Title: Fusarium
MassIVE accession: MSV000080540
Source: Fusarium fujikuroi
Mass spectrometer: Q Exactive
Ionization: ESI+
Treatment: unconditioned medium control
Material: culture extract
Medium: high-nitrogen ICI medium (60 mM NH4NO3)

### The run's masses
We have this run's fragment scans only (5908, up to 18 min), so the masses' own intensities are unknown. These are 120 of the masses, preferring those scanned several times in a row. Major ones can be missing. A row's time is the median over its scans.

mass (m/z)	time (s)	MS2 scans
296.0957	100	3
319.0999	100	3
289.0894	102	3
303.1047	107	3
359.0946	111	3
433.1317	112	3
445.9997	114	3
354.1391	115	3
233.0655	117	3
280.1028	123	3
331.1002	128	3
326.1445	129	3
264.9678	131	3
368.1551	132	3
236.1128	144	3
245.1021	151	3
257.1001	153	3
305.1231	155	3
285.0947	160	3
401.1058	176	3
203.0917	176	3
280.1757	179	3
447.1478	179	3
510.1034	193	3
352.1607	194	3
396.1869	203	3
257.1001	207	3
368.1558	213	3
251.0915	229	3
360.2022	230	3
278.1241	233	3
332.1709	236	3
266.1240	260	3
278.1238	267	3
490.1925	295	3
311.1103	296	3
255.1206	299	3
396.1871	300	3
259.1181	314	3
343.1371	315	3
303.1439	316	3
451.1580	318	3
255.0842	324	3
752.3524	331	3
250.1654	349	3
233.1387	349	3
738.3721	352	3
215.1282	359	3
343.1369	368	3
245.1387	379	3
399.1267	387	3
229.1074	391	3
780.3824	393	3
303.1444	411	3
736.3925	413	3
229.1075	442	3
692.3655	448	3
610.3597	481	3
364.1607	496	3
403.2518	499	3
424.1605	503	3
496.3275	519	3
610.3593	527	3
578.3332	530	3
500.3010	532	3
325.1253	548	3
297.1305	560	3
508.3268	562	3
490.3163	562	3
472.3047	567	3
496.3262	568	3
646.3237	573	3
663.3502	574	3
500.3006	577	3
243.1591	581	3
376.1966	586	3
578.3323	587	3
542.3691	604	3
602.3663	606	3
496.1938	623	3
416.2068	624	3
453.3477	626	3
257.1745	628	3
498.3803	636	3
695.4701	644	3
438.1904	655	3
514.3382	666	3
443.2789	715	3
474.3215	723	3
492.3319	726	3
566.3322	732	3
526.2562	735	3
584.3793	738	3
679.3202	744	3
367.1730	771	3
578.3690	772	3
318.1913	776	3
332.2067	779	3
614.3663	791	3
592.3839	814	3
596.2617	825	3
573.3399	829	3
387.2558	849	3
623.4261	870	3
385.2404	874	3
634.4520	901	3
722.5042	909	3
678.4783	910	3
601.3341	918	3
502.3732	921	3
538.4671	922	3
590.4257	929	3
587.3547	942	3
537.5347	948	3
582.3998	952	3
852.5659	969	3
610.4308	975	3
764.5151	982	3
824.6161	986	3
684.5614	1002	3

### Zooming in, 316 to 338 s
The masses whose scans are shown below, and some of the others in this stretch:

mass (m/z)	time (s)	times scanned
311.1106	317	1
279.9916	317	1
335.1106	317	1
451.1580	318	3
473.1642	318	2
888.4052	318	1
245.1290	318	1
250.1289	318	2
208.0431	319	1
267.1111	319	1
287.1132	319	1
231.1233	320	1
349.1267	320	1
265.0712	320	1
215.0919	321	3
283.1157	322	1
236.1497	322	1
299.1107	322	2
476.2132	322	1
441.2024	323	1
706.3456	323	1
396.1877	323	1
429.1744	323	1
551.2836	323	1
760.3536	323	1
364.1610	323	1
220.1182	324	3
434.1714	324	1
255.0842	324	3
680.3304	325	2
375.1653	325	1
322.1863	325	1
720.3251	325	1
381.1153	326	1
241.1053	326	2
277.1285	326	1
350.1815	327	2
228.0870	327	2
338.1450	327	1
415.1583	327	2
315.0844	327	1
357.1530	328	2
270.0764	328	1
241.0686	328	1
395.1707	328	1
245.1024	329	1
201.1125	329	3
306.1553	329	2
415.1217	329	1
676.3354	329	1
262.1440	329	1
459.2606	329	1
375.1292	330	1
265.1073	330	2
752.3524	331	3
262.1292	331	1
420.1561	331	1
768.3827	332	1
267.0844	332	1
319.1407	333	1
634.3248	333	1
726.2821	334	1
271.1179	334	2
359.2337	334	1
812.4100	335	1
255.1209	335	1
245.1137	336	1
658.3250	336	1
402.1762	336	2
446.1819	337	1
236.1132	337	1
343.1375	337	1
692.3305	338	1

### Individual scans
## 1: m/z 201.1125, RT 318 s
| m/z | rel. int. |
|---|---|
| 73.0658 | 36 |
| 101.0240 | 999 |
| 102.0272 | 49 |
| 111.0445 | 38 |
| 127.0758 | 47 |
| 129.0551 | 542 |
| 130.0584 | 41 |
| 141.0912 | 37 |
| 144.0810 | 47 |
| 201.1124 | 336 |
Ion formula C10H17O4+; adduct and structure open.
Peak formulas, by exact mass:
m/z 101.0240 C4H5O3+
m/z 127.0758 C7H11O2+
m/z 129.0551 C6H9O3+
m/z 201.1124 precursor

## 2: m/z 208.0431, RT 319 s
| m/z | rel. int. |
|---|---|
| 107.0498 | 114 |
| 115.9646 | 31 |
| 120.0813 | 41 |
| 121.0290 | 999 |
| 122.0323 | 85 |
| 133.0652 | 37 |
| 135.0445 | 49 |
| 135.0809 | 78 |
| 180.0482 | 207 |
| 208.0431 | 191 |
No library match. Candidate ion formulas, none certain: C10H10NO2S+ 0.81. Under C10H10NO2S+: peaks explained: 180.0482 C9H10NOS+, 135.0445 C8H7O2+, 121.0290 C7H5O2+, 120.0813 C8H10N+, 107.0498 C7H7O+. Mass differences fit CO to 180.0482.

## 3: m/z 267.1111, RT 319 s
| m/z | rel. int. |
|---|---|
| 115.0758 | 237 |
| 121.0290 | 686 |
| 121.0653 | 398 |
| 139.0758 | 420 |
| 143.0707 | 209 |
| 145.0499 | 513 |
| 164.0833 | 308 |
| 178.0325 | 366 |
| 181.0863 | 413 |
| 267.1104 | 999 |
Ion formula probably C14H16N2NaO2+. This ion alone may not settle the call.
Peak formulas, by exact mass:
m/z 115.0758 C6H11O2+
m/z 121.0290 C7H5O2+
m/z 121.0653 C8H9O+
m/z 139.0758 C8H11O2+
m/z 145.0499 C7H8NNaO+•
m/z 164.0833 C10H12O2+•
m/z 181.0863 C11H12NNa+•
m/z 267.1104 precursor

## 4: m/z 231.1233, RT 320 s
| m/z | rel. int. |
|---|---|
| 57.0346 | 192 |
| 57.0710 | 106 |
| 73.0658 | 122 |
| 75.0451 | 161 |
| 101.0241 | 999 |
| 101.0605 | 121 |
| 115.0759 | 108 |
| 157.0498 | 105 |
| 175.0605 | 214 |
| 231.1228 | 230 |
Ion formula probably C11H19O5+. A better scan would help confirm this.
Peak formulas, by exact mass:
m/z 57.0346 C3H5O+
m/z 57.0710 C4H9+
m/z 73.0658 C4H9O+
m/z 75.0451 C3H7O2+
m/z 101.0241 C4H5O3+
m/z 101.0605 C5H9O2+
m/z 115.0759 C6H11O2+
m/z 157.0498 C7H9O4+
m/z 175.0605 C7H11O5+
m/z 231.1228 precursor

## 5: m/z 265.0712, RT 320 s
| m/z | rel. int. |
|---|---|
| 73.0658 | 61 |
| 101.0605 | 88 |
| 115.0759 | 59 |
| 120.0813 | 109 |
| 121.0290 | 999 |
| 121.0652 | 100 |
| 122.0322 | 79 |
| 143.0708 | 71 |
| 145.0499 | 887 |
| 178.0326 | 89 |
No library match. No formula scored well. Fragments with one fitting formula: 101.0605 C5H9O2+, 73.0658 C4H9O+.

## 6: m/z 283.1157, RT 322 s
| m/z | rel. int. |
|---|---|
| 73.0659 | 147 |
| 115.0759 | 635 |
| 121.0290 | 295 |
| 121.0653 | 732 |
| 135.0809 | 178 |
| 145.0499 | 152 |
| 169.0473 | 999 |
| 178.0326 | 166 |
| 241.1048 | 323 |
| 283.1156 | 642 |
Ion C12H20NaO6+, likely [M+Na]+ of C12H20O6; structure open.
Peak formulas, by exact mass:
m/z 73.0659 C4H9O+
m/z 115.0759 C6H11O2+
m/z 121.0290 C7H5O2+
m/z 121.0653 C8H9O+
m/z 135.0809 C9H11O+
m/z 145.0499 C6H9O4+
m/z 169.0473 C6H10NaO4+
m/z 241.1048 C10H18NaO5+
m/z 283.1156 precursor

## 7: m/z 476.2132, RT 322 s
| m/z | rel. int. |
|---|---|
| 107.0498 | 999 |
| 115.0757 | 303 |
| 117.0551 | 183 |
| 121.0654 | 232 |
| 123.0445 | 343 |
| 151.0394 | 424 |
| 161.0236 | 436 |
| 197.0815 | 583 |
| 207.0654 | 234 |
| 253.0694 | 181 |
Ion formula probably C21H34NO11+.
Peak formulas, by exact mass:
m/z 107.0498 C7H7O+
m/z 115.0757 C6H11O2+
m/z 117.0551 C5H9O3+
m/z 121.0654 C8H9O+
m/z 123.0445 C7H7O2+
m/z 151.0394 C8H7O3+
m/z 161.0236 C9H5O3+
m/z 197.0815 C10H13O4+
m/z 207.0654 C11H11O4+

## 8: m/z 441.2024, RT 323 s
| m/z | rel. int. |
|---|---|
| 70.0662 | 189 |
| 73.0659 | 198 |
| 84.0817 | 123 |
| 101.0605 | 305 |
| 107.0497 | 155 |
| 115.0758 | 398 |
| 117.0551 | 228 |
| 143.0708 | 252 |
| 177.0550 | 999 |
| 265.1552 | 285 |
[M+H]+ of C24H28N2O6; probably Diferuloyl putrescine, COc1cc(C=CC(=O)NCCCCNC(=O)C=Cc2ccc(O)c(OC)c2)ccc1O or a near isomer. Class: Cinnamic acids and derivatives.
Candidates for C24H28N2O6 [M+H]+, with the chance of each:
Diferuloyl putrescine, COc1cc(C=CC(=O)NCCCCNC(=O)C=Cc2ccc(O)c(OC)c2)ccc1O: 0.32
COc1cc(C=CC(=O)N(CCCCN)C(=O)C=Cc2ccc(O)c(OC)c2)ccc1O: 0.03
other: 0.65
Peak formulas, by exact mass:
m/z 70.0662 C4H8N+
m/z 73.0659 C4H9O+
m/z 84.0817 C5H10N+
m/z 101.0605 C5H9O2+
m/z 107.0497 C7H7O+
m/z 115.0758 C6H11O2+
m/z 117.0551 C5H9O3+
m/z 177.0550 C10H9O3+
m/z 265.1552 C14H21N2O3+

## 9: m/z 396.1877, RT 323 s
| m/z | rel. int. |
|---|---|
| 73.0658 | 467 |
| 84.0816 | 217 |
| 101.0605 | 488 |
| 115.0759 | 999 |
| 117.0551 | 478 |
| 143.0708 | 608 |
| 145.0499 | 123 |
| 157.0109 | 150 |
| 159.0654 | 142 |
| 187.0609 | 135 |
Ion formula probably C16H30NO10+.
Peak formulas, by exact mass:
m/z 73.0658 C4H9O+
m/z 101.0605 C5H9O2+
m/z 115.0759 C6H11O2+
m/z 117.0551 C5H9O3+
m/z 145.0499 C6H9O4+
m/z 159.0654 C7H11O4+
m/z 187.0609 C8H11O5+

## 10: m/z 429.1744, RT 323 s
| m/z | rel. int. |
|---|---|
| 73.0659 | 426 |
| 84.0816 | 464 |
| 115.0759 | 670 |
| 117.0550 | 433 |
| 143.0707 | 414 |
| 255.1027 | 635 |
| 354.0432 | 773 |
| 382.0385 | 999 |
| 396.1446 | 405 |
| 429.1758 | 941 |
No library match. No formula scored well. Fragments with one fitting formula: 117.0550 C5H9O3+, 115.0759 C6H11O2+, 84.0816 C5H10N+, 73.0659 C4H9O+. Commonly read as 84.0816 (lysine or pipecolate immonium), though other structures fit.

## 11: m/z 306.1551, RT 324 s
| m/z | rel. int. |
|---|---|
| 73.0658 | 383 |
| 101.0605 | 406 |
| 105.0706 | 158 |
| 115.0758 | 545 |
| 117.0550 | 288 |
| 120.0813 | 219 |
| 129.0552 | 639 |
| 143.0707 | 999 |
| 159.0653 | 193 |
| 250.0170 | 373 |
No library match. Candidate ion formulas, none certain: C13H24NO7+ 0.64. Under C13H24NO7+: peaks explained: 159.0653 C7H11O4+, 129.0552 C6H9O3+, 117.0550 C5H9O3+, 115.0758 C6H11O2+, 105.0706 C8H9+, 101.0605 C5H9O2+, 73.0658 C4H9O+.

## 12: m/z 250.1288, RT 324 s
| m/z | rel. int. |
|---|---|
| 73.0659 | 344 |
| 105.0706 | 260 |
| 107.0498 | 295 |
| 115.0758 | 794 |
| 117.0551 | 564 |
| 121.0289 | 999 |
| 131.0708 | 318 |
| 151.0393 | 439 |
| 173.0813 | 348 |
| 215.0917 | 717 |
Ion formula C10H20NO6+; adduct and structure open.
Peak formulas, by exact mass:
m/z 73.0659 C4H9O+
m/z 105.0706 C8H9+
m/z 107.0498 C7H7O+
m/z 115.0758 C6H11O2+
m/z 117.0551 C5H9O3+
m/z 121.0289 C7H5O2+
m/z 131.0708 C6H11O3+
m/z 151.0393 C8H7O3+
m/z 173.0813 C8H13O4+
m/z 215.0917 C10H15O5+

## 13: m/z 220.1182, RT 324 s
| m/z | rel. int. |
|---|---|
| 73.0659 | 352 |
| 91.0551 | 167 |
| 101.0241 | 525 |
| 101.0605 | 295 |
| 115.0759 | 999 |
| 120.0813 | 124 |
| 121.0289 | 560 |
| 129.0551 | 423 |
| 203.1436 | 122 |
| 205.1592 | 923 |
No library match. No formula scored well. Mass differences fit C3H9NO2 to 129.0551. Fragments with one fitting formula: 115.0759 C6H11O2+, 101.0605 C5H9O2+, 101.0241 C4H5O3+, 91.0551 C7H7+, 73.0659 C4H9O+. Commonly read as 91.0551 (benzyl or tropylium), though other structures fit.

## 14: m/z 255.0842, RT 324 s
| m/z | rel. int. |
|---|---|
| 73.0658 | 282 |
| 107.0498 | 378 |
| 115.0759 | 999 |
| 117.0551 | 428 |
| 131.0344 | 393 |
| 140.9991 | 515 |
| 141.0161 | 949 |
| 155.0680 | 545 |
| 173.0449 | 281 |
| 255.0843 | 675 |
Ion C10H16NaO6+, likely [M+Na]+ of C10H16O6; structure open. This ion alone may not settle the call.
Peak formulas, by exact mass:
m/z 73.0658 C4H9O+
m/z 107.0498 C7H7O+
m/z 115.0759 C6H11O2+
m/z 117.0551 C5H9O3+
m/z 131.0344 C5H7O4+
m/z 141.0161 C4H6NaO4+
m/z 155.0680 C6H12NaO3+
m/z 173.0449 C7H9O5+
m/z 255.0843 precursor

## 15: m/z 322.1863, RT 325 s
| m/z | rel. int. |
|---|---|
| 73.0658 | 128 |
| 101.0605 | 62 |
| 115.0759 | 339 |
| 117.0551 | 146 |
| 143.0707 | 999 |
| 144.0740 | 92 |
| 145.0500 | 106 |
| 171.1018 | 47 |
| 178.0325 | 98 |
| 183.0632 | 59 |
Ion C14H28NO7+, likely [M+NH4]+ of C14H24O7; structure open.
Peak formulas, by exact mass:
m/z 73.0658 C4H9O+
m/z 101.0605 C5H9O2+
m/z 115.0759 C6H11O2+
m/z 117.0551 C5H9O3+
m/z 145.0500 C6H9O4+
m/z 171.1018 C9H15O3+

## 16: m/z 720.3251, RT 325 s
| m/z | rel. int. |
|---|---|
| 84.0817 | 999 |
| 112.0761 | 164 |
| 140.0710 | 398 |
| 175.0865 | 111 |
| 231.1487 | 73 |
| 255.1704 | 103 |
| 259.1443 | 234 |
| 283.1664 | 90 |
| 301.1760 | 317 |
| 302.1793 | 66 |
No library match. No formula scored well. Fragments with one fitting formula: 84.0817 C5H10N+. Commonly read as 84.0817 (lysine or pipecolate immonium), though other structures fit.

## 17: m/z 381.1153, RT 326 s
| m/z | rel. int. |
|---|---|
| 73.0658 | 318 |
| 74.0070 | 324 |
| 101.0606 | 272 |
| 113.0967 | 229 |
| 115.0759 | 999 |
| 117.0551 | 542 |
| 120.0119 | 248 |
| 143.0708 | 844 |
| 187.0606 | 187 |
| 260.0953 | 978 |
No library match. Candidate ion formulas, none certain: C14H25N2O6S2+ 0.14. Fragments with one fitting formula: 117.0551 C5H9O3+, 115.0759 C6H11O2+, 113.0967 C7H13O+, 101.0606 C5H9O2+, 73.0658 C4H9O+.

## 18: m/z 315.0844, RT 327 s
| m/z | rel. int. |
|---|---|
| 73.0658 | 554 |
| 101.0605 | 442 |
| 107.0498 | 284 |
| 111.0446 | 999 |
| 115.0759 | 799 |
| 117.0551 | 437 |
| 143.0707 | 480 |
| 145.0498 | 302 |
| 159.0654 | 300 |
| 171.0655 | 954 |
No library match. No formula scored well. Fragments with one fitting formula: 117.0551 C5H9O3+, 115.0759 C6H11O2+, 111.0446 C6H7O2+, 107.0498 C7H7O+, 101.0605 C5H9O2+, 73.0658 C4H9O+.

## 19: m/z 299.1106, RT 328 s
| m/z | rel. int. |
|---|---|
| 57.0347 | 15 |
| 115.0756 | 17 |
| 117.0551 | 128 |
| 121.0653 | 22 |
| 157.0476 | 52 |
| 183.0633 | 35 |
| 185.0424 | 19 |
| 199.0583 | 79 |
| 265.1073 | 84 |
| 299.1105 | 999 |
Ion C12H20NaO7+, likely [M+Na]+ of C12H20O7; structure open. This ion alone may not settle the call.
Peak formulas, by exact mass:
m/z 57.0347 C3H5O+
m/z 115.0756 C6H11O2+
m/z 117.0551 C5H9O3+
m/z 121.0653 C8H9O+
m/z 157.0476 C5H10NaO4+
m/z 183.0633 C7H12NaO4+
m/z 185.0424 C6H10NaO5+
m/z 199.0583 C7H12NaO5+
m/z 299.1105 precursor

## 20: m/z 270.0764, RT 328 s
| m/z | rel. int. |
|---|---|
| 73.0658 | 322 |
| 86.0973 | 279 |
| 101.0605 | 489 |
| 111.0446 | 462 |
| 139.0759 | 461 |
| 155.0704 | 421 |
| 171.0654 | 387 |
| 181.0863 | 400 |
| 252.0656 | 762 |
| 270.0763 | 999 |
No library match. Candidate ion formulas, none certain: C15H12NO4+ 0.89. Top candidate: [M+H]+ of C15H11NO4. Under C15H12NO4+: fragments: 252.0656 C15H10NO3+, 111.0446 C6H7O2+.

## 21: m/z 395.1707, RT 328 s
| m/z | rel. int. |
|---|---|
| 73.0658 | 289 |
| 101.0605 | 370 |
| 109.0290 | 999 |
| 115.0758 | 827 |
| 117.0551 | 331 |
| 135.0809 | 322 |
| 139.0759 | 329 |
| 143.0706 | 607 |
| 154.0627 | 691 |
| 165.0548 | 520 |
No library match. Candidate ion formulas, none certain: C20H27O8+ 0.52. Top candidate: [M+H]+ of C20H26O8. Under C20H27O8+: peaks explained: 165.0548 C9H9O3+, 139.0759 C8H11O2+, 135.0809 C9H11O+, 117.0551 C5H9O3+, 115.0758 C6H11O2+, 109.0290 C6H5O2+, 101.0605 C5H9O2+, 73.0658 C4H9O+.

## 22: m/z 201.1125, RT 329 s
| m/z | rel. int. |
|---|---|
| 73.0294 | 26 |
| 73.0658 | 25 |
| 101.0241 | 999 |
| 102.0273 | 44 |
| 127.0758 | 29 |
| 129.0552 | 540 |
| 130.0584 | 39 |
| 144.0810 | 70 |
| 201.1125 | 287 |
Ion formula C10H17O4+; adduct and structure open.
Peak formulas, by exact mass:
m/z 101.0241 C4H5O3+
m/z 129.0552 C6H9O3+
m/z 201.1125 precursor

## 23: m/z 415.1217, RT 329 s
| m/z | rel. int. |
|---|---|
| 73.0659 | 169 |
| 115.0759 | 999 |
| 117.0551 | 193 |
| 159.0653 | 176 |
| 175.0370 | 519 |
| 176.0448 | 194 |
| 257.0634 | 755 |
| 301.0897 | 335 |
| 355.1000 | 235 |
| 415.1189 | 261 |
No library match. Candidate ion formulas, none certain: C16H24NaO11+ 0.26. Fragments with one fitting formula: 117.0551 C5H9O3+, 115.0759 C6H11O2+, 73.0659 C4H9O+.

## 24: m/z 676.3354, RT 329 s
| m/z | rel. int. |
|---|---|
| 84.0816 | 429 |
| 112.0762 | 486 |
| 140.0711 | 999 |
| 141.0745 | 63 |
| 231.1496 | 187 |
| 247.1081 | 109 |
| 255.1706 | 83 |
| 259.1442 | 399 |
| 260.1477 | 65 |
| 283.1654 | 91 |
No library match. No formula scored well. Fragments with one fitting formula: 112.0762 C6H10NO+, 84.0816 C5H10N+. Commonly read as 84.0816 (lysine or pipecolate immonium), though other structures fit.

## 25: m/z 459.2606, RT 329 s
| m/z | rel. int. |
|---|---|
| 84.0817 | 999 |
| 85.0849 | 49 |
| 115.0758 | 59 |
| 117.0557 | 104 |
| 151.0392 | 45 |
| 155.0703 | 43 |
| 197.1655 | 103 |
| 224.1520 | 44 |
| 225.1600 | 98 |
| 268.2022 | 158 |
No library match. No formula scored well. Fragments with one fitting formula: 117.0557 C5H9O3+, 115.0758 C6H11O2+, 84.0817 C5H10N+. Commonly read as 84.0817 (lysine or pipecolate immonium), though other structures fit.

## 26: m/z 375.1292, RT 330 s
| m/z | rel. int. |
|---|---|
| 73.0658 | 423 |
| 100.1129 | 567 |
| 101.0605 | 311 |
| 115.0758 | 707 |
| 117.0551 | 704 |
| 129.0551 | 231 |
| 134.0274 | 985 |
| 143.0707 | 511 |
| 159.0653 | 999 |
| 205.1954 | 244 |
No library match. No formula scored well. Fragments with one fitting formula: 117.0551 C5H9O3+, 101.0605 C5H9O2+, 100.1129 C6H14N+, 73.0658 C4H9O+.

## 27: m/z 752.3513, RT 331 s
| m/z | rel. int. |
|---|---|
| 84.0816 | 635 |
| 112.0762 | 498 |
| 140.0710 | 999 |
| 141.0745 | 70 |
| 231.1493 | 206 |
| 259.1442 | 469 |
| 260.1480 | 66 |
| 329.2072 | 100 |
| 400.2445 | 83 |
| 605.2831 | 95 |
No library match. No formula scored well. Fragments with one fitting formula: 112.0762 C6H10NO+, 84.0816 C5H10N+. Commonly read as 84.0816 (lysine or pipecolate immonium), though other structures fit.

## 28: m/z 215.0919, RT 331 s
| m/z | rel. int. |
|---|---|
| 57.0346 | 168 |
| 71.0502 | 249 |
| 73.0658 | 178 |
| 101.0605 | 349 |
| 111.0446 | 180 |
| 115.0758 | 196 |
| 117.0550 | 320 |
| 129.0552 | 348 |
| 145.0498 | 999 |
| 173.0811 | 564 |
Ion formula probably C10H15O5+.
Peak formulas, by exact mass:
m/z 57.0346 C3H5O+
m/z 71.0502 C4H7O+
m/z 73.0658 C4H9O+
m/z 101.0605 C5H9O2+
m/z 111.0446 C6H7O2+
m/z 115.0758 C6H11O2+
m/z 117.0550 C5H9O3+
m/z 129.0552 C6H9O3+
m/z 145.0498 C6H9O4+
m/z 173.0811 C8H13O4+

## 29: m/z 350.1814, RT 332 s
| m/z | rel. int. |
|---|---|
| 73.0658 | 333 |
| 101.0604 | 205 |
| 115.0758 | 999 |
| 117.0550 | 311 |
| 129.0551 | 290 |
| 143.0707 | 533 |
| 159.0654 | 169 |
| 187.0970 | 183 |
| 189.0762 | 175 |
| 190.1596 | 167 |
Ion formula probably C15H28NO8+.
Peak formulas, by exact mass:
m/z 73.0658 C4H9O+
m/z 101.0604 C5H9O2+
m/z 115.0758 C6H11O2+
m/z 117.0550 C5H9O3+
m/z 129.0551 C6H9O3+
m/z 159.0654 C7H11O4+
m/z 187.0970 C9H15O4+
m/z 189.0762 C8H13O5+
m/z 190.1596 C13H20N+

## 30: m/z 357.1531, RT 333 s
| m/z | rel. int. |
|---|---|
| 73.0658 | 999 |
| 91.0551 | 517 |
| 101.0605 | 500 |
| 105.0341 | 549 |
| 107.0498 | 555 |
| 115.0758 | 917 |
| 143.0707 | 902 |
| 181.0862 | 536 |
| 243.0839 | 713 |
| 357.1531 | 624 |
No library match. No formula scored well. Fragments with one fitting formula: 115.0758 C6H11O2+, 107.0498 C7H7O+, 101.0605 C5H9O2+, 91.0551 C7H7+, 73.0658 C4H9O+. Commonly read as 91.0551 (benzyl or tropylium), though other structures fit.

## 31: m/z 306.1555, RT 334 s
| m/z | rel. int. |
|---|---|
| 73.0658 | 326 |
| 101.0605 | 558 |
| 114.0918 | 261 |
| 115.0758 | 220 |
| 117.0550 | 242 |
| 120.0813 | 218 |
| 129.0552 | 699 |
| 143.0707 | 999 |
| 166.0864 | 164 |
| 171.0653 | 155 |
Ion formula probably C13H24NO7+.
Peak formulas, by exact mass:
m/z 73.0658 C4H9O+
m/z 101.0605 C5H9O2+
m/z 115.0758 C6H11O2+
m/z 117.0550 C5H9O3+
m/z 129.0552 C6H9O3+
m/z 166.0864 C9H12NO2+
m/z 171.0653 C8H11O4+

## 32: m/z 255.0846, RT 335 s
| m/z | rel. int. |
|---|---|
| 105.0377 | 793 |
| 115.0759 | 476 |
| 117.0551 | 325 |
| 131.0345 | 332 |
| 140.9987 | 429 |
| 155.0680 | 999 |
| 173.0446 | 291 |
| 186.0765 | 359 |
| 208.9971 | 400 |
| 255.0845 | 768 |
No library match. No formula scored well. Fragments with one fitting formula: 117.0551 C5H9O3+, 115.0759 C6H11O2+.

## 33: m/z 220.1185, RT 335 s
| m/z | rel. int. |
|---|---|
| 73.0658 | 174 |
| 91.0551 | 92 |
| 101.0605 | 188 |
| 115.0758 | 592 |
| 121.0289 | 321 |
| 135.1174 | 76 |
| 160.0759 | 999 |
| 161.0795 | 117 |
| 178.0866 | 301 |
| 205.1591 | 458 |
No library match. No formula scored well. Fragments with one fitting formula: 101.0605 C5H9O2+, 73.0658 C4H9O+.

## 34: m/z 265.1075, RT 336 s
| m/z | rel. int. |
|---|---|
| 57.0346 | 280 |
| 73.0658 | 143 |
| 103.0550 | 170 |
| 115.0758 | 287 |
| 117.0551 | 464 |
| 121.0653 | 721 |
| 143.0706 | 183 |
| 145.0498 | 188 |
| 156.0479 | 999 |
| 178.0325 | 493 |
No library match. No formula scored well. Mass differences fit C6H10O5 to 103.0550. Fragments with one fitting formula: 121.0653 C8H9O+, 117.0551 C5H9O3+, 103.0550 C8H7+, 73.0658 C4H9O+.

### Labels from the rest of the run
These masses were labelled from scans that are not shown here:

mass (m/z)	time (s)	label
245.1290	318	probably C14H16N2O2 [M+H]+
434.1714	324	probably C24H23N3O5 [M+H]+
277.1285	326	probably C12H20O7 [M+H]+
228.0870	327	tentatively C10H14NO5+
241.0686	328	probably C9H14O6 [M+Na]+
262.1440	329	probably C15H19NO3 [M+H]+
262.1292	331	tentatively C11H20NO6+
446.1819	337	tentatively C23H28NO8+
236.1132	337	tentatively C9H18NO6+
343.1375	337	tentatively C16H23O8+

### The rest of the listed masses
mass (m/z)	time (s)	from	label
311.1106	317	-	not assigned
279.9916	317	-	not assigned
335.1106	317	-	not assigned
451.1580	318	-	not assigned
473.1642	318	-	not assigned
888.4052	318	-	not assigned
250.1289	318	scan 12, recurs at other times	C10H20NO6+ (perhaps background, or a peak's tail)
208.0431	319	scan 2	not assigned
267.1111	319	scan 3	tentatively C14H16N2NaO2+
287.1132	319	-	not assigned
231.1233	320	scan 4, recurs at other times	tentatively C11H19O5+ (perhaps background, or a peak's tail)
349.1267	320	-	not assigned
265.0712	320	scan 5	not assigned
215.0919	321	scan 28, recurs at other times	tentatively C10H15O5+ (perhaps background, or a peak's tail)
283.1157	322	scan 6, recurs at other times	probably C12H20O6 [M+Na]+ (perhaps background, or a peak's tail)
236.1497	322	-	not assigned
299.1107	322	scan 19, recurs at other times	probably C12H20O7 [M+Na]+ (perhaps background, or a peak's tail)
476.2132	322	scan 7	tentatively C21H34NO11+
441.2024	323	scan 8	likely Diferuloyl putrescine or an isomer, C24H28N2O6 [M+H]+
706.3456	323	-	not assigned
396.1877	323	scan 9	tentatively C16H30NO10+
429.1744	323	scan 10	not assigned
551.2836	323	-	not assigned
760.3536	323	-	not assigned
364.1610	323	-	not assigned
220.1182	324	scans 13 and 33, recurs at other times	not assigned (perhaps background, or a peak's tail)
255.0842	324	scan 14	probably C10H16O6 [M+Na]+
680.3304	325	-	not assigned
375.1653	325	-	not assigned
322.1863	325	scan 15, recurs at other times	probably C14H24O7 [M+NH4]+ (perhaps background, or a peak's tail)
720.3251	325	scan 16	not assigned
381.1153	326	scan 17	not assigned
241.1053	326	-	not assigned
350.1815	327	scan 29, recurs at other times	tentatively C15H28NO8+ (perhaps background, or a peak's tail)
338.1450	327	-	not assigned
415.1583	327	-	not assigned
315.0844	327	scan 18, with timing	probably [M+K]+ of the molecule that gives 277.1285 (C12H20O7)
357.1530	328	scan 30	not assigned
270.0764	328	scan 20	not assigned
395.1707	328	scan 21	not assigned
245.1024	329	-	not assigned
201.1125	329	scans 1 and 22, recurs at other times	C10H17O4+ (perhaps background, or a peak's tail)
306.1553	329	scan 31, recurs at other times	tentatively C13H24NO7+ (perhaps background, or a peak's tail)
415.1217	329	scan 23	not assigned
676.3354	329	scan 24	not assigned
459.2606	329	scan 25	not assigned
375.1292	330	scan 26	not assigned
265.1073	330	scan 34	not assigned
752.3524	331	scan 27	not assigned
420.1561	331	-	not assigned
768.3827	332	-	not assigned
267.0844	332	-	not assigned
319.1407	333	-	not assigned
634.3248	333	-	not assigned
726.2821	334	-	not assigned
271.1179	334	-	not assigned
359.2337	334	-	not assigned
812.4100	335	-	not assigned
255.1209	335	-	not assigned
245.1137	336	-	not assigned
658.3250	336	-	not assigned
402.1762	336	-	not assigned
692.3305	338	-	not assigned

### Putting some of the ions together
- At 326 s, 2 masses probably come from one molecule, C12H20O7: 277.1285 [M+H]+ and 315.0844 [M+K]+.